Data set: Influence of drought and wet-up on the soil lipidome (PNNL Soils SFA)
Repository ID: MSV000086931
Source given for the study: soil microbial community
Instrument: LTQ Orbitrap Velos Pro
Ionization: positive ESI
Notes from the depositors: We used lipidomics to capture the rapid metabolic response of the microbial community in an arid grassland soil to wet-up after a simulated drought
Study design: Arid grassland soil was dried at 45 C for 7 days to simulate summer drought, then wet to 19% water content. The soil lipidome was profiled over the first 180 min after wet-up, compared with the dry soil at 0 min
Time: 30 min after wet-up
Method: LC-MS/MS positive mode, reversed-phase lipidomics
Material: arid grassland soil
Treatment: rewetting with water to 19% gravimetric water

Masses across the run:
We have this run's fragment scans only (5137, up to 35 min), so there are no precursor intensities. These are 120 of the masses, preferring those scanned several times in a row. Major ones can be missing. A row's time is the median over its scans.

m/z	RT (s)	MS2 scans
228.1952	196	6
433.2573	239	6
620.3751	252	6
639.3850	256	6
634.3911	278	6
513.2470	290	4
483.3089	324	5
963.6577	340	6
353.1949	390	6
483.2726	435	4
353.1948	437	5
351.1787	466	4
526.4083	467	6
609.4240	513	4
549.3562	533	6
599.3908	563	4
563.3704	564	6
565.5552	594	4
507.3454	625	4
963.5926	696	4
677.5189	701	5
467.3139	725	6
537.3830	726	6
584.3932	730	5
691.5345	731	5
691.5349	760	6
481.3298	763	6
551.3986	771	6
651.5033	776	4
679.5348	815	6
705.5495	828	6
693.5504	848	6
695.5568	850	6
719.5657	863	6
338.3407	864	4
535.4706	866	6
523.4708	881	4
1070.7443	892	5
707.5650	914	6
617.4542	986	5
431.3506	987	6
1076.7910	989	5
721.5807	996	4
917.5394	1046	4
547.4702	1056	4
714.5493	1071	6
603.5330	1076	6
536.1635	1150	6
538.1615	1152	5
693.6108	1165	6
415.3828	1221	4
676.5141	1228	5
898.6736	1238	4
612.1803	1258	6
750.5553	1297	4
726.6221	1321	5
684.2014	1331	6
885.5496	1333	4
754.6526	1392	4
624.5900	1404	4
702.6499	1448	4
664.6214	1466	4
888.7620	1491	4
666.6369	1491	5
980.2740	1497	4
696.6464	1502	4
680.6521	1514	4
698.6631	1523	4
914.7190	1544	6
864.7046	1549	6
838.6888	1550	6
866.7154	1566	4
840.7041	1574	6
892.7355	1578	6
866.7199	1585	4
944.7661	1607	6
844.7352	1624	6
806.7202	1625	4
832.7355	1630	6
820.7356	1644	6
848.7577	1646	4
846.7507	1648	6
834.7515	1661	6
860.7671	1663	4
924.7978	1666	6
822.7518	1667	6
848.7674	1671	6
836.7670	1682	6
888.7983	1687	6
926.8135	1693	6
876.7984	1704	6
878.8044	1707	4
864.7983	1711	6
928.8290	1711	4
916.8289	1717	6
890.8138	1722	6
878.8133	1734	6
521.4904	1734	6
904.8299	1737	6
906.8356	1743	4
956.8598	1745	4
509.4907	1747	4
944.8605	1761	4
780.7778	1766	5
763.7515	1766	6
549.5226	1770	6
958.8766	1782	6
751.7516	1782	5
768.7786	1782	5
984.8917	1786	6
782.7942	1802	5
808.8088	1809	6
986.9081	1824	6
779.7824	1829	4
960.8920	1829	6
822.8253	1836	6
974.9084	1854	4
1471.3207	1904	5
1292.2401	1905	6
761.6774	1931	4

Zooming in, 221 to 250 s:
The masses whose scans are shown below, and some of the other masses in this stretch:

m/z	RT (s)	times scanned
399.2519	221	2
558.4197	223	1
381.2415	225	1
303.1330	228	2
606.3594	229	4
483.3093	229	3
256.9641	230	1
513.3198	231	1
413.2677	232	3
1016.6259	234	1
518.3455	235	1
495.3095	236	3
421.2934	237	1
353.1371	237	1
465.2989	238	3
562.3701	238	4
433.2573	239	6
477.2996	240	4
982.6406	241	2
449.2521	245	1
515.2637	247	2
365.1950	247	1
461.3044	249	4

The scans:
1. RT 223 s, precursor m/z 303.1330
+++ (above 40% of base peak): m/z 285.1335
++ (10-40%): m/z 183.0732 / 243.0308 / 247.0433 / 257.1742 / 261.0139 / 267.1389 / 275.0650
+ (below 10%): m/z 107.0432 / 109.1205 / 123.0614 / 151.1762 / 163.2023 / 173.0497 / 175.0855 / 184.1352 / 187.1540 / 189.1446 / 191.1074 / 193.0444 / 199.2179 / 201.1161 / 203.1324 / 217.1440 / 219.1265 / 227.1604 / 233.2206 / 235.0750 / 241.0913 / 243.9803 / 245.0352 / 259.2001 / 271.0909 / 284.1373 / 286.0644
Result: Best ion formula, uncertain: C16H19N2O4+. A better scan would help confirm this. Some main peaks are unassigned, so the spectrum may be mixed.

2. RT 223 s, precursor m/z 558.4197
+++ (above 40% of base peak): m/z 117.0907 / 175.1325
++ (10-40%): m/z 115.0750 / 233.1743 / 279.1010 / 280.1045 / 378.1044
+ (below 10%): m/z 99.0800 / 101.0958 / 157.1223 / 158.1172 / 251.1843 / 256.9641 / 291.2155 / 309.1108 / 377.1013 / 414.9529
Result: Likely PPG (9), CC(O)COC(C)COC(C)COC(C)COC(C)COC(C)COC(C)COC(C)COC(C)CO (C27H56O10, [M+NH4]+). (p = 0.76).
Fragment ions: m/z 115.0750 C6H11O2+ | m/z 117.0907 C6H13O2+ | m/z 175.1325 C9H19O3+ | m/z 233.1743 C12H25O4+ | m/z 291.2155 C15H31O5+
Possible structures for C27H56O10 [M+NH4]+ (probability): PPG (9), CC(O)COC(C)COC(C)COC(C)COC(C)COC(C)COC(C)COC(C)COC(C)CO (76%) | something else (24%)

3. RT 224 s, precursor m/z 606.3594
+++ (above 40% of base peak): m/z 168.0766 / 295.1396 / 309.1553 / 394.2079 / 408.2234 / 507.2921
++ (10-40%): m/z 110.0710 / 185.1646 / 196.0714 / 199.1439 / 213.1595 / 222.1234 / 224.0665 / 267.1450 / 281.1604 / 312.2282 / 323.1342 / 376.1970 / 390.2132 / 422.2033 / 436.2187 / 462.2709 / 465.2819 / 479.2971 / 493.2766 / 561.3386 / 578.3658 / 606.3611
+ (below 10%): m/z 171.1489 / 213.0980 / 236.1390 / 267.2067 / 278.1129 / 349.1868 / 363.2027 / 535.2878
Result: Mass differences fit CO to 578.3658, CH3NO to 561.3386. By mass alone: 171.1489 C9H19N2O+, 110.0710 C5H8N3+. Possible markers: 110.0710 (histidine immonium). No formula scored well. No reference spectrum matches.

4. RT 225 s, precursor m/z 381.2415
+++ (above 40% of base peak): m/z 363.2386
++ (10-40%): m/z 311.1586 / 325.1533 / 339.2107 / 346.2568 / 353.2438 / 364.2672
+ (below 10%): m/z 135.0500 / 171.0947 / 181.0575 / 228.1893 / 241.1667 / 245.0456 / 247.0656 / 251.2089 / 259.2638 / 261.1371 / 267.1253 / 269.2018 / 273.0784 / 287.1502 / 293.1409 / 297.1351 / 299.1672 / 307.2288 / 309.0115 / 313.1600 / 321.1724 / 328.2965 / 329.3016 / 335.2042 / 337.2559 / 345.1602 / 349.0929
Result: Ion formula C25H33O3+; adduct and structure open. A better scan would help confirm this. Some main peaks are unassigned, so the spectrum may be mixed.

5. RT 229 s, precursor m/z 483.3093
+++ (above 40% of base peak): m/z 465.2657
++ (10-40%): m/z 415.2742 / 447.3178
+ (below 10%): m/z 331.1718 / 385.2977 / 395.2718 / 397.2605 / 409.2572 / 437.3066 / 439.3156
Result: Ion formula C30H43O5+; adduct and structure open. A better scan would help confirm this. Some main peaks are unassigned, so the spectrum may be mixed.

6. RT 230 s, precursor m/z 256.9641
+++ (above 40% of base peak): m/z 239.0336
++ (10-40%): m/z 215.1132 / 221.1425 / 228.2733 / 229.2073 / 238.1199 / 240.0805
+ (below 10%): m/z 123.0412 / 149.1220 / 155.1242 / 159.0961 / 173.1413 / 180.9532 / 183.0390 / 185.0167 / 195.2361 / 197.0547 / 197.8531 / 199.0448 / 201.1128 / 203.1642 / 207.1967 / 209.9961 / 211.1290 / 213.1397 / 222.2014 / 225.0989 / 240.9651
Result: Reads as inorganic or metal-containing ion. A better scan would help confirm this. (p = 0.78)

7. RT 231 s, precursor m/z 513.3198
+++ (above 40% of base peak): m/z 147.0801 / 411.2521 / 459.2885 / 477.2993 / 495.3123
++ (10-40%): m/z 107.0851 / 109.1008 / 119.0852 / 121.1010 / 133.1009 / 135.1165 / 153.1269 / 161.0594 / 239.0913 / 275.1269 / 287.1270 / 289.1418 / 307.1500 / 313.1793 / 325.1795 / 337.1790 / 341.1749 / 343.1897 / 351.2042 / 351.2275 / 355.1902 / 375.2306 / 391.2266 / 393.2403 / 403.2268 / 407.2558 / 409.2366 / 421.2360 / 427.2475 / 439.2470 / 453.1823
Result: Mass differences fit 2 H2O to 477.2993, 3 H2O to 459.2885. By mass alone: 153.1269 C10H17O+, 135.1165 C10H15+, 133.1009 C10H13+, 121.1010 C9H13+, 119.0852 C9H11+, 109.1008 C8H13+, 107.0851 C8H11+. Ranked ion formulas (unconfirmed): C32H41N4O2+ 0.25. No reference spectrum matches.

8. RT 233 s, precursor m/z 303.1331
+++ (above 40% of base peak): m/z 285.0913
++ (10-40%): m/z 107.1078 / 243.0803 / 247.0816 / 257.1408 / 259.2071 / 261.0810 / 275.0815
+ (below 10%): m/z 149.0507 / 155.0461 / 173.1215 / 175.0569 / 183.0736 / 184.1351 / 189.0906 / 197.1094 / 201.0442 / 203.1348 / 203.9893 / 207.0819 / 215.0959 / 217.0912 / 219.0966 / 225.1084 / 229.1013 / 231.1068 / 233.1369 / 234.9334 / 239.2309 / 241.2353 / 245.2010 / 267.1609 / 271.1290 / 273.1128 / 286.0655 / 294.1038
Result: Best ion formula, uncertain: C16H19N2O4+. A better scan would help confirm this. Some main peaks are unassigned, so the spectrum may be mixed.

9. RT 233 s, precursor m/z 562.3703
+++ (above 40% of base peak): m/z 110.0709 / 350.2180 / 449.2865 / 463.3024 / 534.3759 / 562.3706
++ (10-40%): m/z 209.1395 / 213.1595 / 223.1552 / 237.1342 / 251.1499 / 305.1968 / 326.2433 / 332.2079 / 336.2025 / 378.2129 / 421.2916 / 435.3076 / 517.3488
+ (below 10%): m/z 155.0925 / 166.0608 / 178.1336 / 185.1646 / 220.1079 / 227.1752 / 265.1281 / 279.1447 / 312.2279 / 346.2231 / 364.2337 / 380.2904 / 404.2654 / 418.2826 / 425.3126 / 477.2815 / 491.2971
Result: Likely formula C28H47N7O5 ([M+H]+, ion C28H48N7O5+). (p = 0.80).
Fragment ions: m/z 110.0709 C5H8N3+ | m/z 155.0925 C6H11N4O+ | m/z 166.0608 C7H8N3O2+ | m/z 178.1336 C10H16N3+ | m/z 185.1646 C10H21N2O+ | m/z 209.1395 C10H17N4O+ | m/z 213.1595 C11H21N2O2+ | m/z 220.1079 C11H14N3O2+ | m/z 223.1552 C11H19N4O+ | m/z 227.1752 C12H23N2O2+ | m/z 237.1342 C11H17N4O2+ | m/z 251.1499 C12H19N4O2+ | m/z 265.1281 C12H17N4O3+ | m/z 279.1447 C13H19N4O3+ | m/z 305.1968 C16H25N4O2+ | m/z 312.2279 C16H30N3O3+ | m/z 326.2433 C17H32N3O3+ | m/z 332.2079 C17H26N5O2+ | m/z 336.2025 C16H26N5O3+ | m/z 346.2231 C18H28N5O2+ | m/z 350.2180 C17H28N5O3+ | m/z 364.2337 C18H30N5O3+ loss of C10H18N2O2 | m/z 378.2129 C18H28N5O4+ loss of C10H20N2O | m/z 380.2904 C21H38N3O3+ loss of C7H10N4O2 | m/z 404.2654 C21H34N5O3+ loss of C7H14N2O2 | m/z 449.2865 C22H37N6O4+ loss of C6H11NO | m/z 463.3024 C23H39N6O4+ loss of C5H9NO | m/z 477.2815 C23H37N6O5+ loss of C5H11N | m/z 491.2971 C24H39N6O5+ loss of C4H9N | m/z 517.3488 C27H45N6O4+ loss of CH3NO | m/z 534.3759 C27H48N7O4+ loss of CO | m/z 562.3706 precursor

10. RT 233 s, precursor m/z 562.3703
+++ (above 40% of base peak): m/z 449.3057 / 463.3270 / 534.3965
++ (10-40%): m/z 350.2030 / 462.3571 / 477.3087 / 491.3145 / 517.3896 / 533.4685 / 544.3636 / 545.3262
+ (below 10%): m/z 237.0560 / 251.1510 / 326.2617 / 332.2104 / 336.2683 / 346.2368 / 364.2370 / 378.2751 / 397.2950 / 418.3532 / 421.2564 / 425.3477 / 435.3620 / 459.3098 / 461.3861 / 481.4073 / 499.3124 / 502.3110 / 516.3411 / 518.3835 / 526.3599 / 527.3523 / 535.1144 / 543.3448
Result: Best ion formula, uncertain: C28H48N7O5+. A better scan would help confirm this.

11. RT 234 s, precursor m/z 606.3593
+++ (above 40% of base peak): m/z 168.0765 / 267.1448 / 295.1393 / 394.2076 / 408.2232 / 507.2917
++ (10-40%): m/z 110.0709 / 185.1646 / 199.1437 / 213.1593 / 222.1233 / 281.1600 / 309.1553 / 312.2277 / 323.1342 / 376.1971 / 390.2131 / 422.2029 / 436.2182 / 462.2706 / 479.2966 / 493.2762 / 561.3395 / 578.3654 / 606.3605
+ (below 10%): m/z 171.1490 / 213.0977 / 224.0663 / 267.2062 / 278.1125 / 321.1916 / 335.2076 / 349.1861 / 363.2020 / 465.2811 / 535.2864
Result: Mass differences fit CO to 578.3654, CH3NO to 561.3395. By mass alone: 171.1490 C9H19N2O+, 110.0709 C5H8N3+. No formula scored well. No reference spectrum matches.

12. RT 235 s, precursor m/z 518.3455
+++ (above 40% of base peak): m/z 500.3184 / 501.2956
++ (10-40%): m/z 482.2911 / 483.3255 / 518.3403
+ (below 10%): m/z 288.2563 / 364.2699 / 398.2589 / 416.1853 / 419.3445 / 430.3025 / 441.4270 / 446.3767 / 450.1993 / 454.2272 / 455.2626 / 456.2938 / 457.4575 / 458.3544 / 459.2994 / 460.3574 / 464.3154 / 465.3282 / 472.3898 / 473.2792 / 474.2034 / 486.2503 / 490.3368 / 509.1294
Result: Best ion formula, uncertain: C30H48NO6+. A better scan would help confirm this. Some main peaks are unassigned, so the spectrum may be mixed.

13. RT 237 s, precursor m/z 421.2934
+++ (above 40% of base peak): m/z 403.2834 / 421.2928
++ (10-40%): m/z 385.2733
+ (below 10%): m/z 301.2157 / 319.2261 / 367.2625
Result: Ion formula C25H41O5+; adduct and structure open. (p = 0.97).
Fragment ions: m/z 301.2157 C20H29O2+ loss of C5H12O3 | m/z 319.2261 C20H31O3+ loss of C5H10O2 | m/z 385.2733 C25H37O3+ loss of 2 H2O | m/z 403.2834 C25H39O4+ loss of H2O | m/z 421.2928 precursor

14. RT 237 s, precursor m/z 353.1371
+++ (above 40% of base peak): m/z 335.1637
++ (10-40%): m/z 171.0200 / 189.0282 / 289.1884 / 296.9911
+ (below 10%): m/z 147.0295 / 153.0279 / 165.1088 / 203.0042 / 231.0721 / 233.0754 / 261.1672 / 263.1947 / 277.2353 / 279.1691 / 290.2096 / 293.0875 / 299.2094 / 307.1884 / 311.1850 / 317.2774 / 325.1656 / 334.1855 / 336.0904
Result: Ion formula C21H21O5+; adduct and structure open. A better scan would help confirm this. Some main peaks are unassigned, so the spectrum may be mixed.

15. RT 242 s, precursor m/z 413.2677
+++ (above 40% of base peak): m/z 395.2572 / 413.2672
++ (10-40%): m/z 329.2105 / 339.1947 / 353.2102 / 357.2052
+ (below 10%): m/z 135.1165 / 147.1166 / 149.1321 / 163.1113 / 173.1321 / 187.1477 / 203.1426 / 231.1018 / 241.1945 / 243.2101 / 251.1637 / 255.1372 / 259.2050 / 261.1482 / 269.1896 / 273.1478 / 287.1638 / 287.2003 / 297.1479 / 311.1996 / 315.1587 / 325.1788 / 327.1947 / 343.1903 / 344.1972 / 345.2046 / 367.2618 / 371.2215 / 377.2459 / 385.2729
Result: Ion formula C26H37O4+; adduct and structure open. (p = 0.99).
Fragment ions: m/z 149.1321 C11H17+ | m/z 187.1477 C14H19+ | m/z 251.1637 C15H23O3+ loss of C11H14O | m/z 259.2050 C18H27O+ loss of C8H10O3 | m/z 273.1478 C17H21O3+ loss of C9H16O | m/z 311.1996 C21H27O2+ loss of C5H10O2 | m/z 315.1587 C19H23O4+ loss of C7H14 | m/z 325.1788 C21H25O3+ loss of C5H12O | m/z 327.1947 C21H27O3+ loss of C5H10O | m/z 329.2105 C21H29O3+ loss of C5H8O | m/z 339.1947 C22H27O3+ loss of C4H10O | m/z 343.1903 C21H27O4+ loss of C5H10 | m/z 345.2046 C21H29O4+ loss of C5H8 | m/z 353.2102 C23H29O3+ loss of C3H8O | m/z 357.2052 C22H29O4+ loss of C4H8 | m/z 367.2618 C25H35O2+ loss of CH2O2 | m/z 371.2215 C23H31O4+ loss of C3H6 | m/z 377.2459 C26H33O2+ loss of 2 H2O | m/z 385.2729 C25H37O3+ loss of CO | m/z 395.2572 C26H35O3+ loss of H2O | m/z 413.2672 precursor

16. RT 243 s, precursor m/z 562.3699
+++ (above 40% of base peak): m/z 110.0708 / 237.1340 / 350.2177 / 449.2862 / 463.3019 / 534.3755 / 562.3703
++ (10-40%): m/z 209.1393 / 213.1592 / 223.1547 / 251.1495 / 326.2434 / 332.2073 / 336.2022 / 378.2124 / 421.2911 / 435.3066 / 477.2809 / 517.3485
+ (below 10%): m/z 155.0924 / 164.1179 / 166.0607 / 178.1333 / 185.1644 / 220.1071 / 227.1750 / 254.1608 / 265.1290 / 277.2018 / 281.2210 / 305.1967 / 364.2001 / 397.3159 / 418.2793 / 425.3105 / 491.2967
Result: Likely formula C28H47N7O5 ([M+H]+, ion C28H48N7O5+). (p = 0.80).
Fragment ions: m/z 110.0708 C5H8N3+ | m/z 155.0924 C6H11N4O+ | m/z 164.1179 C9H14N3+ | m/z 166.0607 C7H8N3O2+ | m/z 178.1333 C10H16N3+ | m/z 185.1644 C10H21N2O+ | m/z 209.1393 C10H17N4O+ | m/z 213.1592 C11H21N2O2+ | m/z 220.1071 C11H14N3O2+ | m/z 223.1547 C11H19N4O+ | m/z 227.1750 C12H23N2O2+ | m/z 237.1340 C11H17N4O2+ | m/z 251.1495 C12H19N4O2+ | m/z 254.1608 C11H20N5O2+ | m/z 265.1290 C12H17N4O3+ | m/z 277.2018 C15H25N4O+ | m/z 281.2210 C16H29N2O2+ | m/z 305.1967 C16H25N4O2+ | m/z 326.2434 C17H32N3O3+ | m/z 332.2073 C17H26N5O2+ | m/z 336.2022 C16H26N5O3+ | m/z 350.2177 C17H28N5O3+ | m/z 378.2124 C18H28N5O4+ loss of C10H20N2O | m/z 397.3159 C21H41N4O3+ loss of C7H7N3O2 | m/z 418.2793 C22H36N5O3+ loss of C6H12N2O2 | m/z 421.2911 C21H37N6O3+ loss of C7H11NO2 | m/z 425.3105 C22H41N4O4+ loss of C6H7N3O | m/z 435.3066 C22H39N6O3+ loss of C6H9NO2 | m/z 449.2862 C22H37N6O4+ loss of C6H11NO | m/z 463.3019 C23H39N6O4+ loss of C5H9NO | m/z 477.2809 C23H37N6O5+ loss of C5H11N | m/z 491.2967 C24H39N6O5+ loss of C4H9N | m/z 517.3485 C27H45N6O4+ loss of CH3NO | m/z 534.3755 C27H48N7O4+ loss of CO | m/z 562.3703 precursor

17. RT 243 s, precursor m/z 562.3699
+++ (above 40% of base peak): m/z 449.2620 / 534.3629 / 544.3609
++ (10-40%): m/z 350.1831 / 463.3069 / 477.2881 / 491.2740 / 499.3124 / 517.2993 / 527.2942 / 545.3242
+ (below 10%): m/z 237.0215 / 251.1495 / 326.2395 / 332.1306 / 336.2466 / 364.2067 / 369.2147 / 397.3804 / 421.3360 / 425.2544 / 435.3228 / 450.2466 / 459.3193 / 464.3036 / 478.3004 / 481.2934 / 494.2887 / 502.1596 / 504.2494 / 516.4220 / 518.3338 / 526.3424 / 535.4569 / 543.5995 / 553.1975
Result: Best ion formula, uncertain: C28H48N7O5+. A better scan would help confirm this.

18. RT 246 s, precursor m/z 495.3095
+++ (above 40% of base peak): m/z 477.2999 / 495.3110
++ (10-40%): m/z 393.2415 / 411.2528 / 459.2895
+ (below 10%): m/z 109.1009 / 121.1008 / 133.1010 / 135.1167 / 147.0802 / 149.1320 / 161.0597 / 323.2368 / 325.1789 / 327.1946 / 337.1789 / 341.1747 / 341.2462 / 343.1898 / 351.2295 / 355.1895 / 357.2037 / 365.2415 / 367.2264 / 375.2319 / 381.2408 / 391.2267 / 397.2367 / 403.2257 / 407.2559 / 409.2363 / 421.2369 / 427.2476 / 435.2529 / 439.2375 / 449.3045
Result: Best ion formula, uncertain: C31H43O5+. This ion alone may not settle the call. (p = 0.74).
Fragment ions: m/z 121.1008 C9H13+ | m/z 133.1010 C10H13+ | m/z 135.1167 C10H15+ | m/z 147.0802 C10H11O+ | m/z 149.1320 C11H17+ | m/z 161.0597 C10H9O2+ | m/z 323.2368 C23H31O+ loss of C8H12O4 | m/z 325.1789 C21H25O3+ loss of C10H18O2 | m/z 327.1946 C21H27O3+ loss of C10H16O2 | m/z 337.1789 C22H25O3+ loss of C9H18O2 | m/z 341.1747 C21H25O4+ loss of C10H18O | m/z 341.2462 C23H33O2+ loss of C8H10O3 | m/z 343.1898 C21H27O4+ loss of C10H16O | m/z 351.2295 C24H31O2+ loss of C7H12O3 | m/z 355.1895 C22H27O4+ loss of C9H16O | m/z 357.2037 C22H29O4+ loss of C9H14O | m/z 367.2264 C24H31O3+ loss of C7H12O2 | m/z 375.2319 C26H31O2+ loss of C5H12O3 | m/z 381.2408 C25H33O3+ loss of C6H10O2 | m/z 391.2267 C26H31O3+ loss of C5H12O2 | m/z 393.2415 C26H33O3+ loss of C5H10O2 | m/z 407.2559 C27H35O3+ loss of C4H8O2 | m/z 409.2363 C26H33O4+ loss of C5H10O | m/z 411.2528 C26H35O4+ loss of C5H8O | m/z 421.2369 C27H33O4+ loss of C4H10O | m/z 427.2476 C26H35O5+ loss of C5H8 | m/z 435.2529 C28H35O4+ loss of C3H8O | m/z 449.3045 C30H41O3+ loss of CH2O2 | m/z 459.2895 C31H39O3+ loss of 2 H2O | m/z 477.2999 C31H41O4+ loss of H2O | m/z 495.3110 precursor

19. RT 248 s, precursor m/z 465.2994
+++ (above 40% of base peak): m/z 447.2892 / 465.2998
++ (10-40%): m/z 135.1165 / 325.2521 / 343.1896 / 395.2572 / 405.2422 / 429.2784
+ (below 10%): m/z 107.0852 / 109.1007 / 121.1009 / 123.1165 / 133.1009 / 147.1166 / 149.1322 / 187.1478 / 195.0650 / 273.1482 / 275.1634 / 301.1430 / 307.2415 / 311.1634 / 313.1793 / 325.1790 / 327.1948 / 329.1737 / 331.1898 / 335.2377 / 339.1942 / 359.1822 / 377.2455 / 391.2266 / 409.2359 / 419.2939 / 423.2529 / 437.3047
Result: Ion formula C30H41O4+; adduct and structure open. (p = 0.92).
Fragment ions: m/z 107.0852 C8H11+ | m/z 109.1007 C8H13+ | m/z 121.1009 C9H13+ | m/z 123.1165 C9H15+ | m/z 133.1009 C10H13+ | m/z 135.1165 C10H15+ | m/z 147.1166 C11H15+ | m/z 149.1322 C11H17+ | m/z 187.1478 C14H19+ | m/z 195.0650 C10H11O4+ | m/z 273.1482 C17H21O3+ loss of C13H20O | m/z 275.1634 C17H23O3+ loss of C13H18O | m/z 301.1430 C18H21O4+ loss of C12H20 | m/z 307.2415 C23H31+ loss of C7H10O4 | m/z 311.1634 C20H23O3+ loss of C10H18O | m/z 313.1793 C20H25O3+ loss of C10H16O | m/z 325.1790 C21H25O3+ loss of C9H16O | m/z 325.2521 C23H33O+ loss of C7H8O3 | m/z 327.1948 C21H27O3+ loss of C9H14O | m/z 329.1737 C20H25O4+ loss of C10H16 | m/z 331.1898 C20H27O4+ loss of C10H14 | m/z 339.1942 C22H27O3+ loss of C8H14O | m/z 343.1896 C21H27O4+ loss of C9H14 | m/z 377.2455 C26H33O2+ loss of C4H8O2 | m/z 391.2266 C26H31O3+ loss of C4H10O | m/z 395.2572 C26H35O3+ loss of C4H6O | m/z 405.2422 C27H33O3+ loss of C3H8O | m/z 409.2359 C26H33O4+ loss of C4H8 | m/z 419.2939 C29H39O2+ loss of CH2O2 | m/z 423.2529 C27H35O4+ loss of C3H6 | m/z 429.2784 C30H37O2+ loss of 2 H2O | m/z 437.3047 C29H41O3+ loss of CO | m/z 447.2892 C30H39O3+ loss of H2O | m/z 465.2998 precursor

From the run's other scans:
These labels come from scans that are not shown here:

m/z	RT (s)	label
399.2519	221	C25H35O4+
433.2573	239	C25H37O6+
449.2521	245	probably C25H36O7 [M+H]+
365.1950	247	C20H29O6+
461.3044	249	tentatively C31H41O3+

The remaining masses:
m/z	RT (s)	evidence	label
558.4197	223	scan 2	likely PPG (9), C27H56O10 [M+NH4]+, usually a lab contaminant
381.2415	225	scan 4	probably C25H33O3+ (the spectrum may be mixed)
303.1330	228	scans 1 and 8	tentatively C16H19N2O4+ (the spectrum may be mixed)
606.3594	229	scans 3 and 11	unknown
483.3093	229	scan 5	probably C30H43O5+ (the spectrum may be mixed)
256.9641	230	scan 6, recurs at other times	probably an inorganic or metal-containing ion (perhaps background, or a peak's tail)
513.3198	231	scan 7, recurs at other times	unknown (perhaps background, or a peak's tail)
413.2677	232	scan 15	C26H37O4+
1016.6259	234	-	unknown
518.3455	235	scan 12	tentatively C30H48NO6+ (the spectrum may be mixed)
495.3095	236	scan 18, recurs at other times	tentatively C31H43O5+ (perhaps background, or a peak's tail)
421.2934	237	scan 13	C25H41O5+
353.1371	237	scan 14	probably C21H21O5+ (the spectrum may be mixed)
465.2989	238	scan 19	C30H41O4+
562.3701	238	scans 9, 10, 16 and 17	probably C28H47N7O5 [M+H]+
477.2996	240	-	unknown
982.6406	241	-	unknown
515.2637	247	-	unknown